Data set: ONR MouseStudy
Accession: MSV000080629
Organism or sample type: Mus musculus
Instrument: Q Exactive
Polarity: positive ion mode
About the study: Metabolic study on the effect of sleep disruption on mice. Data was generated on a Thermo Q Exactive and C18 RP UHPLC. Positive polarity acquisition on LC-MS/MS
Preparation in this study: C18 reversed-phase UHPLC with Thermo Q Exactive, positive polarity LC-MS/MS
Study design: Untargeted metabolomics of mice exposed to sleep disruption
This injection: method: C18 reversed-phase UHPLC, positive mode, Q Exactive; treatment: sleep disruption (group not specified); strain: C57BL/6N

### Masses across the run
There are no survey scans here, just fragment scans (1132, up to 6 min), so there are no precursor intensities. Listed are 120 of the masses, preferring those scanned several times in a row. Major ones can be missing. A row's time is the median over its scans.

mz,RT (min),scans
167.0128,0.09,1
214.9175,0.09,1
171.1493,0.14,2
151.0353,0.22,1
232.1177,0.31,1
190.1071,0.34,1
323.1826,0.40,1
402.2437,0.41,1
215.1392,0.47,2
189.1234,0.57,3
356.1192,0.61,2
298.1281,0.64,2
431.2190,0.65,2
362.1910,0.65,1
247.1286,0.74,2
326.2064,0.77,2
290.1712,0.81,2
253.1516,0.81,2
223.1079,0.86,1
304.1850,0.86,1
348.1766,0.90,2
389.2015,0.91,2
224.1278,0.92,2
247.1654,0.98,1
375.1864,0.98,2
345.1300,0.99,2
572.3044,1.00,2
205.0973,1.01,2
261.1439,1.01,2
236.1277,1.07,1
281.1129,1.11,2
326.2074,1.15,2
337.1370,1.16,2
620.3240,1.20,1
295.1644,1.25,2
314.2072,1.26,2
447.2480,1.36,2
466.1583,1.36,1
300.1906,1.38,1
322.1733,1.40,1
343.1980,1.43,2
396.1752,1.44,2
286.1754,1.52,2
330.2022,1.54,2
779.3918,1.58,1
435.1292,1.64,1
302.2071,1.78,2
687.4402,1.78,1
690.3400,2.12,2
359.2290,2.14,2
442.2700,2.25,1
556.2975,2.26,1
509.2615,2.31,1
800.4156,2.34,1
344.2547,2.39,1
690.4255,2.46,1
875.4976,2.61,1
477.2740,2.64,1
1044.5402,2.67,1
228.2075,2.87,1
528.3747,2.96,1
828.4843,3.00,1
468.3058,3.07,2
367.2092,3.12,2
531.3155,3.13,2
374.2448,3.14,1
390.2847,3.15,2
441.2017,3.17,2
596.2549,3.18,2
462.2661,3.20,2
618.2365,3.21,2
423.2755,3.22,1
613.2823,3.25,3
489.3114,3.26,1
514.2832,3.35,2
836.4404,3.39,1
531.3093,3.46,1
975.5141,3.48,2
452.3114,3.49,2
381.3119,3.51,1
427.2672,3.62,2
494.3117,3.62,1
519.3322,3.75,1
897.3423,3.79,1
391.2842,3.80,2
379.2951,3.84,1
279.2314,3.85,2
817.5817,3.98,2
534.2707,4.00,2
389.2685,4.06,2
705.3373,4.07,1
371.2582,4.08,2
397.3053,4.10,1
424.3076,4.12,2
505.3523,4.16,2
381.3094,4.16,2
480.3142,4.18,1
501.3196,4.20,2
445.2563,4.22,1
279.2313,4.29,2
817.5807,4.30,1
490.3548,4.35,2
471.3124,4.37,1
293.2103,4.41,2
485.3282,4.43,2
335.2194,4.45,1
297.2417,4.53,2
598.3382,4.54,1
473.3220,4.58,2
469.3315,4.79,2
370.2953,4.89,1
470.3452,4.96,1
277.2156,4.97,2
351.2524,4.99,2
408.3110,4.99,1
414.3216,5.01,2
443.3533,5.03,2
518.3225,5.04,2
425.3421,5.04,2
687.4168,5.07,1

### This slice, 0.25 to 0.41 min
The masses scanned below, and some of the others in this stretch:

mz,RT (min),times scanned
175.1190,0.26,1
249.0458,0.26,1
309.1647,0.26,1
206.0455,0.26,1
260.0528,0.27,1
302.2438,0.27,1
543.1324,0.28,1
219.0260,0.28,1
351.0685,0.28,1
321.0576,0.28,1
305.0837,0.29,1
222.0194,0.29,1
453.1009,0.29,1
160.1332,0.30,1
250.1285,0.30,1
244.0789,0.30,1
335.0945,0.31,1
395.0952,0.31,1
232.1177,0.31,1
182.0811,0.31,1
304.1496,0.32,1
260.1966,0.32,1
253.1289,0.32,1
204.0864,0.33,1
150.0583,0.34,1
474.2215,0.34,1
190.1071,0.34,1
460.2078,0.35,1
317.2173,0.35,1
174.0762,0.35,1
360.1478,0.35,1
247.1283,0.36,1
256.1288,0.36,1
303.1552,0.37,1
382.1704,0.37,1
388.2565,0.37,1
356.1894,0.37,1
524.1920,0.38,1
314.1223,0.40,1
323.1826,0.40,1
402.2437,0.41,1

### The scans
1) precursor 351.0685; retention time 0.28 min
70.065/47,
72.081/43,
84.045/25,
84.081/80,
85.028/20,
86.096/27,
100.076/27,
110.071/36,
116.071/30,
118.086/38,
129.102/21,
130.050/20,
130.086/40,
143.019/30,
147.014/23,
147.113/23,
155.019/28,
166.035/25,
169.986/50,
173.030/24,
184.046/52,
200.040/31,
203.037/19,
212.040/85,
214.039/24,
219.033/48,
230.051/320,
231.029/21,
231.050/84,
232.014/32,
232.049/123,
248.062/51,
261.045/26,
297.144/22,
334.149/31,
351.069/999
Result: Fragments with one fitting formula: 147.113 C6H15N2O2+, 130.086 C6H12NO2+, 130.050 C5H8NO3+, 129.102 C6H13N2O+, 118.086 C5H12NO2+, 116.071 C5H10NO2+, 110.071 C5H8N3+, 100.076 C5H10NO+, 86.096 C5H12N+, 85.028 C4H5O2+, 84.081 C5H10N+, 84.045 C4H6NO+, 72.081 C4H10N+, 70.065 C4H8N+. Commonly read as 84.081 (lysine or pipecolate immonium), though other structures fit.

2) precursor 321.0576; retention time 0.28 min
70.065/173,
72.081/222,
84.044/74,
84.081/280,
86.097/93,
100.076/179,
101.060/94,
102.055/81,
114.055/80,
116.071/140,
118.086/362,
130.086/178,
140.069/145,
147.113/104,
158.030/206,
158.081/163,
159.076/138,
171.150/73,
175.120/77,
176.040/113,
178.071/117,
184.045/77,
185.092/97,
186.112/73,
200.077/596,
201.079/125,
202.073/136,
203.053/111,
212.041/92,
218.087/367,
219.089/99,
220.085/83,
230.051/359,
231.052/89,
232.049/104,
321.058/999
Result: Fragments with one fitting formula: 159.076 C6H11N2O3+, 130.086 C6H12NO2+, 118.086 C5H12NO2+, 116.071 C5H10NO2+, 114.055 C5H8NO2+, 102.055 C4H8NO2+, 101.060 C5H9O2+, 100.076 C5H10NO+, 86.097 C5H12N+, 84.081 C5H10N+, 84.044 C4H6NO+, 72.081 C4H10N+, 70.065 C4H8N+. Commonly read as 86.097 (leucine or isoleucine immonium), 84.081 (lysine or pipecolate immonium), 70.065 (proline immonium), though other structures fit.

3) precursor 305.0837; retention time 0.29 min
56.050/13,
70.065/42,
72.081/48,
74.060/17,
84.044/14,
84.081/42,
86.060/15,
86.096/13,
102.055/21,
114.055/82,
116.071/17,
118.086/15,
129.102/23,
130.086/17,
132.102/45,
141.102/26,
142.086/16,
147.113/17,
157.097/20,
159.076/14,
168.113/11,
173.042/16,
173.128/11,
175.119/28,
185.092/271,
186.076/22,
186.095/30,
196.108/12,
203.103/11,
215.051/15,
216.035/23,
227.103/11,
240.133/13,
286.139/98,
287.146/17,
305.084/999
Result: Fragments with one fitting formula: 159.076 C6H11N2O3+, 157.097 C7H13N2O2+, 141.102 C7H13N2O+, 130.086 C6H12NO2+, 118.086 C5H12NO2+, 116.071 C5H10NO2+, 114.055 C5H8NO2+, 102.055 C4H8NO2+, 86.060 C4H8NO+, 84.081 C5H10N+, 74.060 C3H8NO+, 72.081 C4H10N+, 70.065 C4H8N+. Commonly read as 84.081 (lysine or pipecolate immonium), 70.065 (proline immonium), though other structures fit.

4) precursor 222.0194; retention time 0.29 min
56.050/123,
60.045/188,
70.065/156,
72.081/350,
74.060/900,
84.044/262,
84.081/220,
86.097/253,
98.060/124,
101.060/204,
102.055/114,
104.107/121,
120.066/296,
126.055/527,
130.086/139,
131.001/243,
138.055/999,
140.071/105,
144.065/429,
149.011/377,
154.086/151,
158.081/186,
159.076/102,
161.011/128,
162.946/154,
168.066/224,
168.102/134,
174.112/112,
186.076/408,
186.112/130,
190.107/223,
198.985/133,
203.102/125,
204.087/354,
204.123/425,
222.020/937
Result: Tentative composition C5H13KNO4S+. This spectrum alone may not be enough to confirm it. Much of the strong signal is not assigned to this ion.

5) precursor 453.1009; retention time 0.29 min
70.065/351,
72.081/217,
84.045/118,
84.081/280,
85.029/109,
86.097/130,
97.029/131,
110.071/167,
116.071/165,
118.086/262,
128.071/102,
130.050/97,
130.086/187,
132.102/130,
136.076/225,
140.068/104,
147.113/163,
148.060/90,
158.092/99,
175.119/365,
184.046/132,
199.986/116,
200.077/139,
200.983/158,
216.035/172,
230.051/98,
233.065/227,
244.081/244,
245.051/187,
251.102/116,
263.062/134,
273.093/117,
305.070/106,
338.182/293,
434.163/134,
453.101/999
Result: Fragments with one fitting formula: 158.092 C6H12N3O2+, 147.113 C6H15N2O2+, 136.076 C8H10NO+, 132.102 C6H14NO2+, 130.086 C6H12NO2+, 130.050 C5H8NO3+, 128.071 C6H10NO2+, 118.086 C5H12NO2+, 116.071 C5H10NO2+, 110.071 C5H8N3+, 97.029 C5H5O2+, 86.097 C5H12N+, 85.029 C4H5O2+, 84.081 C5H10N+, 84.045 C4H6NO+, 72.081 C4H10N+, 70.065 C4H8N+. Commonly read as 136.076 (tyrosine immonium), 110.071 (histidine immonium), 86.097 (leucine or isoleucine immonium), though other structures fit.

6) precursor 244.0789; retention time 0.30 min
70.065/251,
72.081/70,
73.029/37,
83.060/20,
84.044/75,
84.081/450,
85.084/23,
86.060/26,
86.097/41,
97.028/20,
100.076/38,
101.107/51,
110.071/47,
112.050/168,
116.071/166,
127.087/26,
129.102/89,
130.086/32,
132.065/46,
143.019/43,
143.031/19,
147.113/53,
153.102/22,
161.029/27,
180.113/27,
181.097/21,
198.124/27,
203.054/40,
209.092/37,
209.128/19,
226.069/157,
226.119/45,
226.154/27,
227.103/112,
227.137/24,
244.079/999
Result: Ion C8H15NNaO6+, likely [M+Na]+ of C8H15NO6; structure open. (p = 0.85). Likely class: Organooxygen compounds.
Peak formulas, by exact mass: m/z 70.065 C4H8N+ (loss of C4H7NaO6); m/z 72.081 C4H10N+ (loss of C4H5NaO6); m/z 73.029 C3H5O2+ (loss of C5H10NNaO4); m/z 84.044 C4H6NO+ (loss of C4H9NaO5); m/z 84.081 C5H10N+ (loss of C3H5NaO6); m/z 86.060 C4H8NO+ (loss of C4H7NaO5); m/z 86.097 C5H12N+ (loss of C3H3NaO6); m/z 97.028 C5H5O2+; m/z 100.076 C5H10NO+ (loss of C3H5NaO5); m/z 116.071 C5H10NO2+ (loss of C3H5NaO4); m/z 130.086 C6H12NO2+ (loss of C2H3NaO4); m/z 132.065 C5H10NO3+ (loss of C3H5NaO3); m/z 143.031 C4H8NaO4+ (loss of C4H7NO2); m/z 203.054 C8H11O6+; m/z 226.069 C8H13NNaO5+ (loss of H2O); m/z 244.079 C8H15NNaO6+ (precursor)
Possible structures for C8H15NO6 [M+Na]+ (probability): 0.25 N-acetylglucosamine, CC(=O)NC1C(O)OC(CO)C(O)C1O; 0.14 CN(C=O)C1C(O)OC(CO)C(O)C1O; 0.09 N-Acetyl-D-Mannosamine, CC(=O)NC(C=O)C(O)C(O)C(O)CO; 0.52 none of these

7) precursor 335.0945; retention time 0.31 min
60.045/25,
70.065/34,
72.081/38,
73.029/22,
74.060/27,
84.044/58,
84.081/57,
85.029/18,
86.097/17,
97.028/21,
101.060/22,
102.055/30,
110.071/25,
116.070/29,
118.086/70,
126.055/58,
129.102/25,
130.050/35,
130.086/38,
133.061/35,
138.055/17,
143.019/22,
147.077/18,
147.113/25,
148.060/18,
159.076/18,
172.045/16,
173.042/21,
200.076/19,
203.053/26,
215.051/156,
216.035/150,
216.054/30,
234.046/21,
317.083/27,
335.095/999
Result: Mass differences fit H2O to 317.083, C5H8O4 to 203.053, C6H10O5 to 173.042. Fragments with one fitting formula: 159.076 C6H11N2O3+, 147.077 C5H11N2O3+, 138.055 C7H8NO2+, 130.086 C6H12NO2+, 130.050 C5H8NO3+, 129.102 C6H13N2O+, 126.055 C6H8NO2+, 118.086 C5H12NO2+, 116.070 C5H10NO2+, 110.071 C5H8N3+, 102.055 C4H8NO2+, 101.060 C5H9O2+, 97.028 C5H5O2+, 86.097 C5H12N+, 85.029 C4H5O2+, 84.081 C5H10N+, 84.044 C4H6NO+, 74.060 C3H8NO+, 73.029 C3H5O2+, 72.081 C4H10N+, 70.065 C4H8N+, 60.045 C2H6NO+. Commonly read as 110.071 (histidine immonium), 84.081 (lysine or pipecolate immonium), 84.044 (glutamate or glutamine fragment), though other structures fit.

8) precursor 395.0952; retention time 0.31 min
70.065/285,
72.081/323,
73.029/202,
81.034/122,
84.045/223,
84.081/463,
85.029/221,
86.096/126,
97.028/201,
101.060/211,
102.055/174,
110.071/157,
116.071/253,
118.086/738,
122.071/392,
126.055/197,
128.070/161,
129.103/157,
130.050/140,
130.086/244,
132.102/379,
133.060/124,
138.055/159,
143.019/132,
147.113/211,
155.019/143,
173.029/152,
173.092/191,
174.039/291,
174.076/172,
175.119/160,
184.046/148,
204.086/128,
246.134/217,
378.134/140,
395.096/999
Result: Fragments with one fitting formula: 173.092 C7H13N2O3+, 147.113 C6H15N2O2+, 138.055 C7H8NO2+, 132.102 C6H14NO2+, 130.086 C6H12NO2+, 130.050 C5H8NO3+, 129.103 C6H13N2O+, 128.070 C6H10NO2+, 126.055 C6H8NO2+, 122.071 C6H8N3+, 118.086 C5H12NO2+, 116.071 C5H10NO2+, 110.071 C5H8N3+, 102.055 C4H8NO2+, 101.060 C5H9O2+, 97.028 C5H5O2+, 86.096 C5H12N+, 85.029 C4H5O2+, 84.081 C5H10N+, 84.045 C4H6NO+, 81.034 C5H5O+, 73.029 C3H5O2+, 72.081 C4H10N+, 70.065 C4H8N+. Commonly read as 110.071 (histidine immonium), 86.096 (leucine or isoleucine immonium), 84.081 (lysine or pipecolate immonium), though other structures fit.

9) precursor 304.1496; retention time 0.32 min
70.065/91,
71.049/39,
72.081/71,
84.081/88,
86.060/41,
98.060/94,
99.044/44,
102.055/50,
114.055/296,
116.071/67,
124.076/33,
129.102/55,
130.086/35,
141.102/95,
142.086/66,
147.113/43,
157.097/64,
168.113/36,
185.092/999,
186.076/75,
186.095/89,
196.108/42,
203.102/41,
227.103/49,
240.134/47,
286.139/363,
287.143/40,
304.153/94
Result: Likely Nicotianamine, NC(CCNC(CCN1CCC1C(=O)O)C(=O)O)C(=O)O (C12H21N3O6, [M+H]+). (p = 0.73). Likely class: Carboxylic acids and derivatives.
Peak formulas, by exact mass: m/z 70.065 C4H8N+; m/z 72.081 C4H10N+; m/z 84.081 C5H10N+; m/z 86.060 C4H8NO+; m/z 98.060 C5H8NO+; m/z 99.044 C5H7O2+; m/z 102.055 C4H8NO2+; m/z 114.055 C5H8NO2+ (piece *CN1CCC1C(=O)O); m/z 116.071 C5H10NO2+ (piece *CN1CCC1C(=O)O); m/z 129.102 C6H13N2O+ (loss of C6H9NO5); m/z 141.102 C7H13N2O+ (loss of C5H9NO5); m/z 142.086 C7H12NO2+ (loss of C5H10N2O4); m/z 147.113 C6H15N2O2+ (loss of C6H7NO4); m/z 157.097 C7H13N2O2+ (loss of C5H9NO4); m/z 185.092 C8H13N2O3+ (loss of C4H9NO3); m/z 186.076 C8H12NO4+ (piece *C(CCN1CCC1C(=O)O)C(=O)O); m/z 196.108 C9H14N3O2+ (loss of C3H8O4); m/z 203.102 C8H15N2O4+ (loss of C4H7NO2); m/z 227.103 C10H15N2O4+ (loss of C2H7NO2); m/z 240.134 C11H18N3O3+ (loss of CH2O2 + H2O); m/z 286.139 C12H20N3O5+ (loss of H2O); m/z 304.153 C12H22N3O6+ (precursor)
Possible structures for C12H21N3O6 [M+H]+ (probability): 0.73 Nicotianamine, NC(CCNC(CCN1CCC1C(=O)O)C(=O)O)C(=O)O; 0.27 none of these

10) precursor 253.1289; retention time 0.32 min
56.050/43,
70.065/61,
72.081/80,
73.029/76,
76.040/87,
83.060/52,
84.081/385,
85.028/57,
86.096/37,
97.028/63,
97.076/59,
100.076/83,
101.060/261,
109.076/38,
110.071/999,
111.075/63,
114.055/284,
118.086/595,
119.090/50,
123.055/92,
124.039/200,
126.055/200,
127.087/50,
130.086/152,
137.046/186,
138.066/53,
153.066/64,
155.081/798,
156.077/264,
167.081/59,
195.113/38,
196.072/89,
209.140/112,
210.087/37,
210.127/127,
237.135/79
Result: Mass differences fit CO2 to 209.140. Fragments with one fitting formula: 156.077 C6H10N3O2+, 155.081 C7H11N2O2+, 153.066 C7H9N2O2+, 138.066 C6H8N3O+, 137.046 C5H5N4O+, 130.086 C6H12NO2+, 126.055 C6H8NO2+, 124.039 C6H6NO2+, 123.055 C6H7N2O+, 118.086 C5H12NO2+, 114.055 C5H8NO2+, 110.071 C5H8N3+, 101.060 C5H9O2+, 100.076 C5H10NO+, 97.076 C5H9N2+, 84.081 C5H10N+, 83.060 C4H7N2+, 76.040 C2H6NO2+, 73.029 C3H5O2+, 72.081 C4H10N+, 70.065 C4H8N+. Commonly read as 110.071 (histidine immonium), 84.081 (lysine or pipecolate immonium), though other structures fit. Tentative formulas, best first: C11H17N4O3+ 0.20.

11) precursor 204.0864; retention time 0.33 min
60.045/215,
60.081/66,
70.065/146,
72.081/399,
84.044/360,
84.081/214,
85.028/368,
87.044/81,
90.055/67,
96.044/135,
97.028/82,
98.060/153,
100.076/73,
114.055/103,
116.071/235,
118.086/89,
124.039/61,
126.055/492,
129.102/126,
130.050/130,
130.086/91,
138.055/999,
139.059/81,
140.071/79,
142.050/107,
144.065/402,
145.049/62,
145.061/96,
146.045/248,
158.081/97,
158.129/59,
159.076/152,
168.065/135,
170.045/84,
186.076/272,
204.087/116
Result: [M+H-H2O]+ of C8H15NO6; probably N-acetylglucosamine, CC(=O)NC1C(O)OC(CO)C(O)C1O or a near isomer. (p = 0.73).
Peak formulas, by exact mass: m/z 60.045 C2H6NO+ (loss of C6H8O4); m/z 60.081 C3H10N+ (loss of C5H4O5); m/z 70.065 C4H8N+ (loss of C4H6O5); m/z 72.081 C4H10N+ (loss of C4H4O5); m/z 84.044 C4H6NO+ (loss of C4H8O4); m/z 84.081 C5H10N+ (loss of C3H4O5); m/z 85.028 C4H5O2+ (loss of C4H9NO3); m/z 87.044 C4H7O2+ (loss of C4H7NO3); m/z 90.055 C3H8NO2+ (loss of C5H6O3); m/z 96.044 C5H6NO+ (loss of C3H8O4); m/z 97.028 C5H5O2+ (loss of C3H9NO3); m/z 98.060 C5H8NO+ (loss of C3H6O4); m/z 100.076 C5H10NO+ (loss of C3H4O4); m/z 114.055 C5H8NO2+ (loss of C3H6O3); m/z 116.071 C5H10NO2+ (loss of C3H4O3); m/z 118.086 C5H12NO2+ (loss of C3H2O3); m/z 124.039 C6H6NO2+; m/z 126.055 C6H8NO2+ (loss of C2H6O3); m/z 130.050 C5H8NO3+ (loss of C3H6O2); m/z 130.086 C6H12NO2+ (loss of C2H2O3); m/z 138.055 C7H8NO2+; m/z 140.071 C7H10NO2+ (loss of CH2O2 + H2O); m/z 142.050 C6H8NO3+ (loss of C2H6O2); m/z 144.065 C6H10NO3+ (loss of C2H4O2); m/z 145.049 C6H9O4+ (loss of C2H5NO); m/z 146.045 C5H8NO4+ (loss of C3H6O); m/z 158.081 C7H12NO3+ (loss of CH2O2); m/z 168.065 C8H10NO3+ (loss of 2 H2O); m/z 170.045 C7H8NO4+; m/z 186.076 C8H12NO4+ (loss of H2O); m/z 204.087 C8H14NO5+ (precursor)
Possible structures for C8H15NO6 [M+H-H2O]+ (probability): 0.42 N-acetylglucosamine, CC(=O)NC1C(O)OC(CO)C(O)C1O; 0.05 N-Acetyl-D-Mannosamine, CC(=O)NC(C=O)C(O)C(O)C(O)CO; 0.04 CC(=O)NC1C(O)C(O)OC(CO)C1O; 0.49 none of these

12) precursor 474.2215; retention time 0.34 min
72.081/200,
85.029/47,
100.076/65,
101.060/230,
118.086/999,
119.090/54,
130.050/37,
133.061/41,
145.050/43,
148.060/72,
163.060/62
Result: Fragments with one fitting formula: 118.086 C5H12NO2+, 101.060 C5H9O2+, 100.076 C5H10NO+, 72.081 C4H10N+.

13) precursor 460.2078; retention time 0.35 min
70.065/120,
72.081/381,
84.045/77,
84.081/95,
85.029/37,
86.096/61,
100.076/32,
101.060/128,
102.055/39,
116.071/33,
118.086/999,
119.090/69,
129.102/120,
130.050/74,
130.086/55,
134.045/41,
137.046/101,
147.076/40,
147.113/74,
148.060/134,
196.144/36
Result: Tentative formulas, best first: C23H30N3O7+ 0.57. Top candidate: [M+H]+ of C23H29N3O7. Assuming C23H30N3O7+: assigned product ions: 148.060 C5H10NO4+, 147.113 C6H15N2O2+, 147.076 C5H11N2O3+, 134.045 C4H8NO4+, 130.086 C6H12NO2+, 130.050 C5H8NO3+, 129.102 C6H13N2O+, 118.086 C5H12NO2+, 101.060 C5H9O2+, 86.096 C5H12N+, 84.081 C5H10N+, 84.045 C4H6NO+, 72.081 C4H10N+, 70.065 C4H8N+.

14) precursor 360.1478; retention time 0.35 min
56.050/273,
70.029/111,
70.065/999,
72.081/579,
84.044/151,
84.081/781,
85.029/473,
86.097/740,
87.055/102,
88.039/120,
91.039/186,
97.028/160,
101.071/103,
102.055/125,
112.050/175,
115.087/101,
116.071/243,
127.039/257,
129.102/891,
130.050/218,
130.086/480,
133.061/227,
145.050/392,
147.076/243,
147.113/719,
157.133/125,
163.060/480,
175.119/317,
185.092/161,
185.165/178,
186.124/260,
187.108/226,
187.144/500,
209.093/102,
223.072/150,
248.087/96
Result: Fragments with one fitting formula: 157.133 C8H17N2O+, 147.113 C6H15N2O2+, 147.076 C5H11N2O3+, 130.086 C6H12NO2+, 130.050 C5H8NO3+, 129.102 C6H13N2O+, 127.039 C6H7O3+, 116.071 C5H10NO2+, 115.087 C5H11N2O+, 112.050 C4H6N3O+, 102.055 C4H8NO2+, 101.071 C4H9N2O+, 97.028 C5H5O2+, 91.039 C3H7O3+, 88.039 C3H6NO2+, 87.055 C3H7N2O+, 86.097 C5H12N+, 85.029 C4H5O2+, 84.081 C5H10N+, 84.044 C4H6NO+, 72.081 C4H10N+, 70.065 C4H8N+, 70.029 C3H4NO+, 56.050 C3H6N+. Commonly read as 86.097 (leucine or isoleucine immonium), 84.081 (lysine or pipecolate immonium), 84.044 (glutamate or glutamine fragment), though other structures fit.

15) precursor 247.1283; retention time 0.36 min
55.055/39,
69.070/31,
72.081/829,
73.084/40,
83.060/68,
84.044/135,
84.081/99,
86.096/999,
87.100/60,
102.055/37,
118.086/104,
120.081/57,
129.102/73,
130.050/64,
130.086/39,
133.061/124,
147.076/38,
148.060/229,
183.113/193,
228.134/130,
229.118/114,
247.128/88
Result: Ion C10H19N2O5+, likely [M+H]+ of C10H18N2O5; structure open. (p = 0.99).
Peak formulas, by exact mass: m/z 72.081 C4H10N+ (loss of C6H9NO5); m/z 83.060 C4H7N2+ (loss of C6H12O5); m/z 84.044 C4H6NO+ (loss of C6H13NO4); m/z 84.081 C5H10N+ (loss of C5H9NO5); m/z 86.096 C5H12N+ (loss of C5H7NO5); m/z 118.086 C5H12NO2+ (loss of C5H7NO3); m/z 120.081 C8H10N+; m/z 129.102 C6H13N2O+ (loss of C4H6O4); m/z 130.050 C5H8NO3+ (loss of C5H11NO2); m/z 133.061 C4H9N2O3+ (loss of C6H10O2); m/z 148.060 C5H10NO4+ (loss of C5H9NO); m/z 183.113 C9H15N2O2+ (loss of CH2O2 + H2O); m/z 229.118 C10H17N2O4+ (loss of H2O); m/z 247.128 C10H19N2O5+ (precursor)
Possible structures for C10H18N2O5 [M+H]+ (probability): 0.13 Ile-Asp, CCC(C)C(N)C(=O)NC(CC(=O)O)C(=O)O; 0.11 Leu-Asp, CC(C)CC(N)C(=O)NC(CC(=O)O)C(=O)O; 0.07 Asp-Ile, CCC(C)C(NC(=O)C(N)CC(=O)O)C(=O)O; 0.69 none of these

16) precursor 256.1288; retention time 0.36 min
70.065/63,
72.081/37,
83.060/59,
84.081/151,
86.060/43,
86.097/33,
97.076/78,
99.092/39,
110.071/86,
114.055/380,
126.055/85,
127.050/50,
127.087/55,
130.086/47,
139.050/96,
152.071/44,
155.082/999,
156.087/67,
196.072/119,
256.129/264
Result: Composition C11H18N3O4+; not identified further. (p = 0.93). Likely class: Carboxylic acids and derivatives. A better scan would help confirm this.
Peak formulas, by exact mass: m/z 70.065 C4H8N+ (loss of C7H10N2O4); m/z 83.060 C4H7N2+ (loss of C7H11NO4); m/z 84.081 C5H10N+ (loss of C6H8N2O4); m/z 86.060 C4H8NO+ (loss of C7H10N2O3); m/z 97.076 C5H9N2+ (loss of C6H9NO4); m/z 110.071 C5H8N3+ (loss of C6H10O4); m/z 114.055 C5H8NO2+ (loss of C6H10N2O2); m/z 126.055 C6H8NO2+ (loss of C5H10N2O2); m/z 127.050 C5H7N2O2+ (loss of C6H11NO2); m/z 127.087 C6H11N2O+ (loss of C5H7NO3); m/z 130.086 C6H12NO2+ (loss of C5H6N2O2); m/z 139.050 C6H7N2O2+ (loss of C5H11NO2); m/z 152.071 C8H10NO2+ (loss of C3H8N2O2); m/z 155.082 C7H11N2O2+ (loss of C4H7NO2); m/z 196.072 C8H10N3O3+ (loss of C3H8O); m/z 256.129 C11H18N3O4+ (precursor)

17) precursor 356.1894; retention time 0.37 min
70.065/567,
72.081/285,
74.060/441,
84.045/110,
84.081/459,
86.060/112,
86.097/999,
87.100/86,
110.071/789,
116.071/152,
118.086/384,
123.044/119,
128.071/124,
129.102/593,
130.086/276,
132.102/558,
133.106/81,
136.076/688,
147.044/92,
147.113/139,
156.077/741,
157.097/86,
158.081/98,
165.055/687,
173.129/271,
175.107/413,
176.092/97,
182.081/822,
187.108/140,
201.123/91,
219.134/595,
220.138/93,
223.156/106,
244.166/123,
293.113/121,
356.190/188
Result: Fragments with one fitting formula: 173.129 C8H17N2O2+, 158.081 C7H12NO3+, 156.077 C6H10N3O2+, 147.113 C6H15N2O2+, 136.076 C8H10NO+, 132.102 C6H14NO2+, 130.086 C6H12NO2+, 129.102 C6H13N2O+, 128.071 C6H10NO2+, 123.044 C7H7O2+, 118.086 C5H12NO2+, 116.071 C5H10NO2+, 110.071 C5H8N3+, 86.097 C5H12N+, 86.060 C4H8NO+, 84.081 C5H10N+, 84.045 C4H6NO+, 74.060 C3H8NO+, 72.081 C4H10N+, 70.065 C4H8N+. Commonly read as 136.076 (tyrosine immonium), 110.071 (histidine immonium), 86.097 (leucine or isoleucine immonium), though other structures fit.

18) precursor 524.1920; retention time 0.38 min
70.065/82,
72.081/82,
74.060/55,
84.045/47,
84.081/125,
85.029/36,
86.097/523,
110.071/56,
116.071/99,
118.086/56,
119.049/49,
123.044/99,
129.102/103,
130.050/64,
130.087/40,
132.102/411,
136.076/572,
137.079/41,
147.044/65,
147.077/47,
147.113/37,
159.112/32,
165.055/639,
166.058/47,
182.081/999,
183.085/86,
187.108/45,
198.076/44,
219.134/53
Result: Fragments with one fitting formula: 136.076 C8H10NO+, 132.102 C6H14NO2+, 130.050 C5H8NO3+, 129.102 C6H13N2O+, 123.044 C7H7O2+, 118.086 C5H12NO2+, 116.071 C5H10NO2+, 110.071 C5H8N3+, 86.097 C5H12N+, 84.081 C5H10N+, 74.060 C3H8NO+, 72.081 C4H10N+, 70.065 C4H8N+. Commonly read as 136.076 (tyrosine immonium), 86.097 (leucine or isoleucine immonium), though other structures fit.

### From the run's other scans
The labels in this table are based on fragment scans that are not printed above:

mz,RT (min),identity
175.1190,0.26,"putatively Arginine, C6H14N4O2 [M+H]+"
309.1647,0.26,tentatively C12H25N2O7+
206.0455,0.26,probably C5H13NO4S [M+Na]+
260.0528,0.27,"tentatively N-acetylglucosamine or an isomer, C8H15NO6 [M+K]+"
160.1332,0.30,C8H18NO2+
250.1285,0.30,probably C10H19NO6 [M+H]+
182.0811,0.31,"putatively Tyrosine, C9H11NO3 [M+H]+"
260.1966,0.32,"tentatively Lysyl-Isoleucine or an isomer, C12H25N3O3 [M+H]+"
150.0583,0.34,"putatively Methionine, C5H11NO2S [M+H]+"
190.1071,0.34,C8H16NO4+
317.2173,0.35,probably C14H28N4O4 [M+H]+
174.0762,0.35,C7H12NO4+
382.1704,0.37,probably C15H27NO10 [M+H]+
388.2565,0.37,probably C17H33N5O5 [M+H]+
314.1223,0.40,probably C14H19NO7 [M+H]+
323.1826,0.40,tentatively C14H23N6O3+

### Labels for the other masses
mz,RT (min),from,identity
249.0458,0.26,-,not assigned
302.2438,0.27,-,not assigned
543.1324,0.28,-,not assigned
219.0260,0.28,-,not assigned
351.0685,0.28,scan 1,not assigned
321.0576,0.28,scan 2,not assigned
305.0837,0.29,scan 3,not assigned
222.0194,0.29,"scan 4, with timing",probably [M+K]+ of the molecule that gives 206.0455 (C5H13NO4S)
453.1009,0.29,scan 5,not assigned
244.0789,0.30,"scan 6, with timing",probably [M+Na]+ of the molecule that gives 260.0528 (tentatively N-acetylglucosamine or an isomer)
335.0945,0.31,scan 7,not assigned
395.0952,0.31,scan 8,not assigned
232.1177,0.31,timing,probably [M+H-H2O]+ of the molecule that gives 250.1285 (C10H19NO6)
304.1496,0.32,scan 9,"likely Nicotianamine, C12H21N3O6 [M+H]+"
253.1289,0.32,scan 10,not assigned
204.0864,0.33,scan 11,"likely N-acetylglucosamine or an isomer, C8H15NO6 [M+H-H2O]+"
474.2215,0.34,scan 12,not assigned
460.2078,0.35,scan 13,not assigned
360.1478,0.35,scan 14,not assigned
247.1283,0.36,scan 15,probably C10H18N2O5 [M+H]+
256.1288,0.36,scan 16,probably C11H18N3O4+
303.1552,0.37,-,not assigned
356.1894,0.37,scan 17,not assigned
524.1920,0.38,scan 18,not assigned
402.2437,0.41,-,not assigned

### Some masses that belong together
- At 0.26 min, 2 masses probably come from one molecule, C5H13NO4S: 206.0455 [M+Na]+ and 222.0194 [M+K]+.
- At 0.27 min, 2 masses probably come from one molecule, tentatively N-acetylglucosamine or an isomer (C8H15NO6): 260.0528 [M+K]+ and 244.0789 [M+Na]+.
- At 0.30 min, 2 masses probably come from one molecule, C10H19NO6: 250.1285 [M+H]+ and 232.1177 [M+H-H2O]+.